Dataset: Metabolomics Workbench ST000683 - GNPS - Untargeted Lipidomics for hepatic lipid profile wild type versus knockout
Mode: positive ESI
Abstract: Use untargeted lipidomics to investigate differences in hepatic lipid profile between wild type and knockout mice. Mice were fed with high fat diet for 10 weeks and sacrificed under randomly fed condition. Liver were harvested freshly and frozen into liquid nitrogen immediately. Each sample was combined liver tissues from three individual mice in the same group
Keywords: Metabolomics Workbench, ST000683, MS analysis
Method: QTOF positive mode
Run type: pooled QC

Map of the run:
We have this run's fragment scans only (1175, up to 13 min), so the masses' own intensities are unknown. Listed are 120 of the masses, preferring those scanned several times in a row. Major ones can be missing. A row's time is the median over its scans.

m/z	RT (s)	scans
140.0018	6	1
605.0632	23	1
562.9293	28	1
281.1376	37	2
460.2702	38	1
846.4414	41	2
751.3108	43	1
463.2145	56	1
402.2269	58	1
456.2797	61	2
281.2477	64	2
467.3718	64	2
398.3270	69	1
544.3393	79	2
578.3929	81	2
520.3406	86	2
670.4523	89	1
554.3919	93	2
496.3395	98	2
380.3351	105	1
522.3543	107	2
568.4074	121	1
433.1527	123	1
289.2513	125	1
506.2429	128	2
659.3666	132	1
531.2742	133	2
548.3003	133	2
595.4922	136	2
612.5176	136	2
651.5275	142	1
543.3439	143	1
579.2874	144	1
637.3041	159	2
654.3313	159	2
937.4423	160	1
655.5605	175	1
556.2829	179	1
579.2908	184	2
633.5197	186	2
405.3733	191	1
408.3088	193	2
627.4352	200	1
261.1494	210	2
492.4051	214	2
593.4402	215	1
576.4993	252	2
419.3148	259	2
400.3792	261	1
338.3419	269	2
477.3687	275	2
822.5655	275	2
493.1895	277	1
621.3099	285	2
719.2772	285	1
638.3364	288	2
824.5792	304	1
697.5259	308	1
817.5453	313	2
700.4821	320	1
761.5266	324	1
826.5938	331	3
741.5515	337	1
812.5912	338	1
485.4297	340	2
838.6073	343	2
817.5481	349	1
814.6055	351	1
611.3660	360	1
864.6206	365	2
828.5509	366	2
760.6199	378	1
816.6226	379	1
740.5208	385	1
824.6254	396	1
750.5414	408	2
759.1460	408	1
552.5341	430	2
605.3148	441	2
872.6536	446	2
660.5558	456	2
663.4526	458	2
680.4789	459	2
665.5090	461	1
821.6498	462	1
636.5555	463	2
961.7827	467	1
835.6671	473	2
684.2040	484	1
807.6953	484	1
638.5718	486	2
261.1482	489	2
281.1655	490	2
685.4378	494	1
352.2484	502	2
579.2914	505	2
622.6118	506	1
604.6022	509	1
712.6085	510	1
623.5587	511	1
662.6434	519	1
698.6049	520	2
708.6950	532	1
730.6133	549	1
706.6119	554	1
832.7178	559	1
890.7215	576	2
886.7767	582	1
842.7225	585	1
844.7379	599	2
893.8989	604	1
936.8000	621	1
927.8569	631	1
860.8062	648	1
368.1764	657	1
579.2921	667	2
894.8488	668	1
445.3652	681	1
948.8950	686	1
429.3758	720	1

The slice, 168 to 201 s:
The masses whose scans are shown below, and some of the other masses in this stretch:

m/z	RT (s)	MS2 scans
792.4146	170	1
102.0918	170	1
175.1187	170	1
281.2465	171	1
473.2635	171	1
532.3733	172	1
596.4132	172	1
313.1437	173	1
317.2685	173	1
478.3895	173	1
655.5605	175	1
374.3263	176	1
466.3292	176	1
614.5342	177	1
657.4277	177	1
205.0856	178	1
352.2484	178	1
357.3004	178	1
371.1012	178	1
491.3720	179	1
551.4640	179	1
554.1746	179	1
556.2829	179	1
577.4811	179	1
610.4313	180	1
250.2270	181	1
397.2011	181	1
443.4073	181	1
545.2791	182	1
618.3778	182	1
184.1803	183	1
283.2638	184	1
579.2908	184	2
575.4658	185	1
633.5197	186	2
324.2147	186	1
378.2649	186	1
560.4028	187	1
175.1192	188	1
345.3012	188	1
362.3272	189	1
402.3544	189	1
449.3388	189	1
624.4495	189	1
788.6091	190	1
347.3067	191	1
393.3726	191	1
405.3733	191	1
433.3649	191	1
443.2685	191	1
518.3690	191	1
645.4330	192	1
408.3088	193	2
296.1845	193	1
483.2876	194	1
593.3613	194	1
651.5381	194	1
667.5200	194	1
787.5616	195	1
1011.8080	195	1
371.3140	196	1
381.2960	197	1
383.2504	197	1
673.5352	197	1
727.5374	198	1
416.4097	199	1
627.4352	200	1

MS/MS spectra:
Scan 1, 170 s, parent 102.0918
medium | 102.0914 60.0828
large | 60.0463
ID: Best ion formula, uncertain: C5H12NO+.

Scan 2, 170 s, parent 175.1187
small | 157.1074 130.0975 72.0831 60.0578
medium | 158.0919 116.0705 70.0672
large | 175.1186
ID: Level 2: Arginine | C6H14N4O2 | [M+H]+ | N=C(N)NCCCC(N)C(=O)O. (Carboxylic acids and derivatives).
Assigned peaks: 116.0705 = C5H10NO2+ (*CCCC(N)C(=O)O) | 130.0975 = C5H12N3O+ | 157.1074 = C6H13N4O+ | 158.0919 = C6H12N3O2+ | 175.1186 = C6H15N4O2+ precursor

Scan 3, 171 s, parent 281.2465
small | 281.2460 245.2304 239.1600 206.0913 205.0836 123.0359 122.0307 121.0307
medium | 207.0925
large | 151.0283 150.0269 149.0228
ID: Ion formula C18H33O2+; adduct and structure open. Possibly formed in the source. Some main peaks are unassigned, so the spectrum may be mixed.

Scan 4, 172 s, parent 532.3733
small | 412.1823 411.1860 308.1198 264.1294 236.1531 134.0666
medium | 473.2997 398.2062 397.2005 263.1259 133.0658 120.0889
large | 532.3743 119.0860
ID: Losses from the precursor: C3H9N to 473.2997. Fragments with one fitting formula: 119.0860 C9H11+.

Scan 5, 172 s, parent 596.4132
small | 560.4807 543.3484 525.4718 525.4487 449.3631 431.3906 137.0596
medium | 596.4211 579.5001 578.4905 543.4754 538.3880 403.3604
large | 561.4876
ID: Best ion formula, uncertain: C33H58NO8+. Some main peaks are unassigned, so the spectrum may be mixed.

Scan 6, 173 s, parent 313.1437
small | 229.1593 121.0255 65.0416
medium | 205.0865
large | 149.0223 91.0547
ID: Tentative formulas, best first: C19H21O4+ 0.90. Top candidate: [M+H]+ of C19H20O4. Assuming C19H21O4+: fragments: 205.0865 C12H13O3+, 149.0223 C8H5O3+, 91.0547 C7H7+.

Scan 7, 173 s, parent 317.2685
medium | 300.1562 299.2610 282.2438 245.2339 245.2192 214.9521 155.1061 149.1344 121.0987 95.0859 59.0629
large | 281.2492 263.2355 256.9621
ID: Ion formula C18H37O4+; adduct and structure open.

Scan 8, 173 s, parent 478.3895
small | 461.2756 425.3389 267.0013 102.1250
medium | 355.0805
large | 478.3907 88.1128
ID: Best ion formula, uncertain: C29H52NO4+. A better scan would help confirm this. Confidence 0.81.
Assigned peaks: 88.1128 = C5H14N+ | 425.3389 = C29H45O2+ | 478.3907 = C29H52NO4+ precursor

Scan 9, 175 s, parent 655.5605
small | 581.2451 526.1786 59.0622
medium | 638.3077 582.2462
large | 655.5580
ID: Best ion formula, uncertain: C38H75N2O6+. This ion alone may not settle the call.

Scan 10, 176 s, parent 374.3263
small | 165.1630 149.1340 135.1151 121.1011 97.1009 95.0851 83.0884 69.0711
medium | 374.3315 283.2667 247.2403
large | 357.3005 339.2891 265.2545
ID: [M+NH4]+ of MG 18:1, C21H40O4. Confidence 0.91.
Assigned peaks: 95.0851 = C7H11+ | 121.1011 = C9H13+ | 339.2891 = C21H39O3+ | 357.3005 = C21H41O4+

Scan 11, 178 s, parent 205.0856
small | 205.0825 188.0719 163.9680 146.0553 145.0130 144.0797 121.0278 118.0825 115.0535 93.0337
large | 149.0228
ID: [M+H-H2O]+ of C12H14O4, probably Monobutyl phthalate, CCCCOC(=O)c1ccccc1C(=O)O. A better scan would help confirm this. Confidence 0.74.
Candidates for C12H14O4 [M+H-H2O]+, with the chance of each: Monobutyl phthalate, CCCCOC(=O)c1ccccc1C(=O)O: 0.74 | something else: 0.26
Assigned peaks: 115.0535 = C9H7+ | 121.0278 = C7H5O2+ (*c1ccccc1C(=O)O) | 149.0228 = C8H5O3+ (*C(=O)c1ccccc1C(=O)O)

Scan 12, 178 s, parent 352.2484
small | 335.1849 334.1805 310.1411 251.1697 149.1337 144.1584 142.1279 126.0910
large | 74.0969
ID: Best ion formula, uncertain: C20H34NO4+. Confidence 0.77.
Candidates for C20H33NO4 [M+H]+, with the chance of each: 4-(diethylamino)-1-(2,4,6-triethoxyphenyl)butan-1-one, CCOc1cc(OCC)c(C(=O)CCCN(CC)CC)c(OCC)c1: 0.18 | something else: 0.82
Assigned peaks: 74.0969 = C4H12N+ | 126.0910 = C7H12NO+

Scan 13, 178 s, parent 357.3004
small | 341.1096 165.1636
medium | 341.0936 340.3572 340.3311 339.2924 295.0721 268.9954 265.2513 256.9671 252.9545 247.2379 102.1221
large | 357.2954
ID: Comes out with scan 10, and the two masses fit one molecule, C21H40O4, as [M+NH4]+ there and [M+H]+ here. Going by this scan only: Fragments with one fitting formula: 165.1636 C12H21+.

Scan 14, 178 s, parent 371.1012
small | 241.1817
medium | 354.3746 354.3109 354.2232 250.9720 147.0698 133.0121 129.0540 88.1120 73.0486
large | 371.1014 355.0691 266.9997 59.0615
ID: Reads as siloxane background ion. Confidence 0.95.

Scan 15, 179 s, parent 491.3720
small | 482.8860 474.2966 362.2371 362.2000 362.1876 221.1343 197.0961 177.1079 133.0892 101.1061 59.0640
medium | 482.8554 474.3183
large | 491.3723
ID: Unassigned.

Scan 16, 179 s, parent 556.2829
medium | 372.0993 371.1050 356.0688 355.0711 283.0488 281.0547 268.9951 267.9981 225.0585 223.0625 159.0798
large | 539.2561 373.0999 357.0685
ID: Losses from the precursor: NH3 to 539.2561. Tentative formulas, best first: C30H42N3O5S+ 0.24.

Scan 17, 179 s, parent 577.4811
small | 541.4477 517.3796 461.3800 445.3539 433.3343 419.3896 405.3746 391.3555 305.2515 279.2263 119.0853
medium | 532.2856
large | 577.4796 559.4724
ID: Best ion formula, uncertain: C36H65O5+. Confidence 0.80.
Assigned peaks: 119.0853 = C9H11+ | 391.3555 = C26H47O2+ | 405.3746 = C27H49O2+ | 419.3896 = C28H51O2+ | 461.3800 = C33H49O+ | 559.4724 = C36H63O4+ | 577.4796 = C36H65O5+ precursor

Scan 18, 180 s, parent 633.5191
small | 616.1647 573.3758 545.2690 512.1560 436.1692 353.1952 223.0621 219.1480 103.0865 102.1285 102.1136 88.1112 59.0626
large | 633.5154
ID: Fragments with one fitting formula: 103.0865 C4H11N2O+, 102.1285 C6H16N+, 88.1112 C5H14N+.

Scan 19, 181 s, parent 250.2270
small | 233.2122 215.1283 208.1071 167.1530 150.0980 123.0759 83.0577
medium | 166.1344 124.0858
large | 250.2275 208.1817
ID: Best ion formula, uncertain: C15H28N3+. A better scan would help confirm this. Confidence 0.72.
Assigned peaks: 124.0858 = C6H10N3+ | 166.1344 = C9H16N3+ | 208.1817 = C12H22N3+ | 250.2275 = C15H28N3+ precursor

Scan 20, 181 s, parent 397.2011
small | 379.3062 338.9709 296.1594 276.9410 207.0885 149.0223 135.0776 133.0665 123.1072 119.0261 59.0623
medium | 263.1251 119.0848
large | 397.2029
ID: Best ion formula, uncertain: C24H29O5+. This spectrum alone may not be enough to confirm it.

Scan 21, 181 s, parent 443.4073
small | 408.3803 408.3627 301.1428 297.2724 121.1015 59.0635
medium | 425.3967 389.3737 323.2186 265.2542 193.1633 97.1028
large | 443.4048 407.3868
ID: Losses from the precursor: H2O to 425.3967, 2 H2O to 407.3868. Tentative formulas, best first: C27H55O4+ 0.69. Top candidate: [M+H]+ of C27H54O4. Assuming C27H55O4+: peaks explained: 425.3967 C27H53O3+, 407.3868 C27H51O2+, 121.1015 C9H13+.

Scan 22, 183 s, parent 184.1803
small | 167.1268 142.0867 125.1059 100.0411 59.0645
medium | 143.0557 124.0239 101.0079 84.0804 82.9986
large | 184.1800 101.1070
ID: Best ion formula, uncertain: C10H22N3+. This ion alone may not settle the call. Confidence 0.74.
Assigned peaks: 84.0804 = C5H10N+ | 101.1070 = C5H13N2+ | 184.1800 = C10H22N3+ precursor

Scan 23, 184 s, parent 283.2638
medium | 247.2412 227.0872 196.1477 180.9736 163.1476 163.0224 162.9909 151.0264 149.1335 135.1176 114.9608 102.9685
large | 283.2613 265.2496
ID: Ion formula C18H35O2+; adduct and structure open. A better scan would help confirm this.

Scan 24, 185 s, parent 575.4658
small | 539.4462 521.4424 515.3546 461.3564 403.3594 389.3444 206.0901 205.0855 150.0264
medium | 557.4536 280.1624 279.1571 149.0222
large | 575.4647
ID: Losses from the precursor: H2O to 557.4536, 2 H2O to 539.4462. Tentative formulas, best first: C31H63N2O7+ 0.14.

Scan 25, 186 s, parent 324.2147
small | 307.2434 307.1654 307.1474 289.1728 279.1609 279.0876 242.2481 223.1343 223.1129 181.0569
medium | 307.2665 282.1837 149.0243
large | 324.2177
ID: Best ion formula, uncertain: C18H30NO4+. This spectrum alone may not be enough to confirm it.

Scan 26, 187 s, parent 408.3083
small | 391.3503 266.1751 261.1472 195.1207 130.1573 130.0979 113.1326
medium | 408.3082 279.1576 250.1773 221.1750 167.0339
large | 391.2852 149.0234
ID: C24H42NO4+; most likely C24H38O4 as [M+NH4]+. No structure assigned. Confidence 0.86. Class: Benzene and substituted derivatives.
Assigned peaks: 149.0234 = C8H5O3+ | 167.0339 = C8H7O4+ | 221.1750 = C11H25O4+ | 266.1751 = C15H24NO3+ | 279.1576 = C16H23O4+ | 391.2852 = C24H39O4+ | 408.3082 = C24H42NO4+ precursor

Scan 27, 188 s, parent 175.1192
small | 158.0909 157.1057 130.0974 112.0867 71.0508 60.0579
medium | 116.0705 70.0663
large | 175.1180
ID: Best ion formula, uncertain: C6H15N4O2+. This spectrum alone may not be enough to confirm it.

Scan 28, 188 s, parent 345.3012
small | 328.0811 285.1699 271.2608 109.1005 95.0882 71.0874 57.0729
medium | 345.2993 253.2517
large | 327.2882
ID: C20H41O4+; most likely C20H40O4 as [M+H]+. No structure assigned. A better scan would help confirm this. Confidence 0.84.
Assigned peaks: 253.2517 = C17H33O+ | 327.2882 = C20H39O3+ | 345.2993 = C20H41O4+ precursor

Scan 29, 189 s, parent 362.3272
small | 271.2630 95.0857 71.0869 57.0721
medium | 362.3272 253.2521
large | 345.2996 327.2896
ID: Elutes with scan 28, and the two masses fit one molecule, C20H40O4, as [M+H]+ there and [M+NH4]+ here. Probably MG 17:0, C20H40O4, as [M+NH4]+. Confidence 0.83.
Assigned peaks: 253.2521 = C17H33O+ | 271.2630 = C17H35O2+ | 327.2896 = C20H39O3+ | 345.2996 = C20H41O4+ | 362.3272 = C20H44NO4+ precursor

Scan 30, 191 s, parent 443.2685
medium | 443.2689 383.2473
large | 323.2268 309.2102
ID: Losses from the precursor: C2H4O2 to 383.2473. Tentative formulas, best first: C20H45O6P2+ 0.21.

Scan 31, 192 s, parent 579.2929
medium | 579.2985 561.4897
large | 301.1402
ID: Ion formula C32H44NaO8+; adduct and structure open. Confidence 0.96.
Assigned peaks: 301.1402 = C16H22NaO4+ | 579.2985 = C32H44NaO8+ precursor

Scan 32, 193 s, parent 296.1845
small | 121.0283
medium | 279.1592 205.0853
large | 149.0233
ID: Likely Dibutyl phthalate, CCCCOC(=O)c1ccccc1C(=O)OCCCC or a close isomer (C16H22O4, [M+NH4]+). Confidence 0.90. Class: Benzene and substituted derivatives.
Candidates for C16H22O4 [M+NH4]+, with the chance of each: Dibutyl phthalate, CCCCOC(=O)c1ccccc1C(=O)OCCCC: 0.45 | Diisobutyl phthalate, CC(C)COC(=O)c1ccccc1C(=O)OCC(C)C: 0.03 | something else: 0.52
Assigned peaks: 149.0233 = C8H5O3+ | 279.1592 = C16H23O4+

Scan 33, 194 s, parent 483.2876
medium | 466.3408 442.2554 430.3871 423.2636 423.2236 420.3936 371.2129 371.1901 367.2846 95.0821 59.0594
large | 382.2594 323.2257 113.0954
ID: Fragments with one fitting formula: 59.0594 C2H7N2+.

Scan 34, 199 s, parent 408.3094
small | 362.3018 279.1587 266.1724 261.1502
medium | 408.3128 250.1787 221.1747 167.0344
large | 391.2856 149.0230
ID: C24H42NO4+; most likely C24H38O4 as [M+NH4]+. No structure assigned. Confidence 0.87. Class: Benzene and substituted derivatives.
Assigned peaks: 149.0230 = C8H5O3+ | 167.0344 = C8H7O4+ | 221.1747 = C11H25O4+ | 250.1787 = C15H24NO2+ | 279.1587 = C16H23O4+ | 391.2856 = C24H39O4+ | 408.3128 = C24H42NO4+ precursor

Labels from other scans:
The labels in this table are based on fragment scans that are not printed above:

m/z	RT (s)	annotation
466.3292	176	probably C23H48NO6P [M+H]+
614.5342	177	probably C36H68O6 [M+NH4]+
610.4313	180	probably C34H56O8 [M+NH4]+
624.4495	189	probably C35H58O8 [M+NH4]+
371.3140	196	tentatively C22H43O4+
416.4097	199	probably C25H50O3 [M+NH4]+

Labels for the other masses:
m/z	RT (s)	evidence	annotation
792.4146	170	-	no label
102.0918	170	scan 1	tentatively C5H12NO+
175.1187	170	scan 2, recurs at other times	putatively Arginine, C6H14N4O2 [M+H]+ (perhaps background, or a peak's tail)
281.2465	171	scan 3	probably C18H33O2+ (the spectrum may be mixed)
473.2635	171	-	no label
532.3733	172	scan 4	no label
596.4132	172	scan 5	tentatively C33H58NO8+ (the spectrum may be mixed)
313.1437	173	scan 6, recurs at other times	no label (perhaps background, or a peak's tail)
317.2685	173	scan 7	probably C18H37O4+
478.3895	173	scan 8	tentatively C29H52NO4+
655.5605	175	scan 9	tentatively C38H75N2O6+
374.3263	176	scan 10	MG 18:1, C21H40O4 [M+NH4]+
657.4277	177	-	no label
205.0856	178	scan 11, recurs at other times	likely Monobutyl phthalate, C12H14O4 [M+H-H2O]+, usually a lab contaminant (perhaps background, or a peak's tail)
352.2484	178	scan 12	tentatively C20H34NO4+
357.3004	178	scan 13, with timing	probably [M+H]+ of the molecule that gives 374.3263 (MG 18:1)
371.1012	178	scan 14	probably a siloxane background ion
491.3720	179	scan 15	no label
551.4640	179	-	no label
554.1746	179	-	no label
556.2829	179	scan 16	no label
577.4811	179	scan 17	tentatively C36H65O5+
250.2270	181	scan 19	tentatively C15H28N3+
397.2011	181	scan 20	tentatively C24H29O5+
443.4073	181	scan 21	no label
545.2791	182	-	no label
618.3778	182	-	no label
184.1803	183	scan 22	tentatively C10H22N3+
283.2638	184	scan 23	probably C18H35O2+
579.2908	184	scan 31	C32H44NaO8+
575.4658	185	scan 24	no label
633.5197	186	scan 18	no label
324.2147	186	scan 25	tentatively C18H30NO4+
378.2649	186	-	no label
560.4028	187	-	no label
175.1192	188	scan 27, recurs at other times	tentatively C6H15N4O2+ (perhaps background, or a peak's tail)
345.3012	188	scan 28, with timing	probably [M+H]+ of the molecule that gives 362.3272 (likely MG 17:0)
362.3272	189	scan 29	likely MG 17:0, C20H40O4 [M+NH4]+
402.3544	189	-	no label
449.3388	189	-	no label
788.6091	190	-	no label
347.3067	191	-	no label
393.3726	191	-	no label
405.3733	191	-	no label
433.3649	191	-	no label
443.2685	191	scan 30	no label
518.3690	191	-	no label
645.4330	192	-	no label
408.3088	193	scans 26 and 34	probably C24H38O4 [M+NH4]+
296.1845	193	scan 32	likely Dibutyl phthalate or an isomer, C16H22O4 [M+NH4]+, usually a lab contaminant
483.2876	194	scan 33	no label
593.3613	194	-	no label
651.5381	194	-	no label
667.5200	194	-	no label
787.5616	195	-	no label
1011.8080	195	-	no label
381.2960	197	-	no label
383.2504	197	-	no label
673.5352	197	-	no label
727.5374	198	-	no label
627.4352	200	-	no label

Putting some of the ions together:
- At 176 s, 2 masses probably come from one molecule, MG 18:1 (C21H40O4): 374.3263 [M+NH4]+ and 357.3004 [M+H]+.
- At 189 s, 2 masses probably come from one molecule, likely MG 17:0 (C20H40O4): 362.3272 [M+NH4]+ and 345.3012 [M+H]+.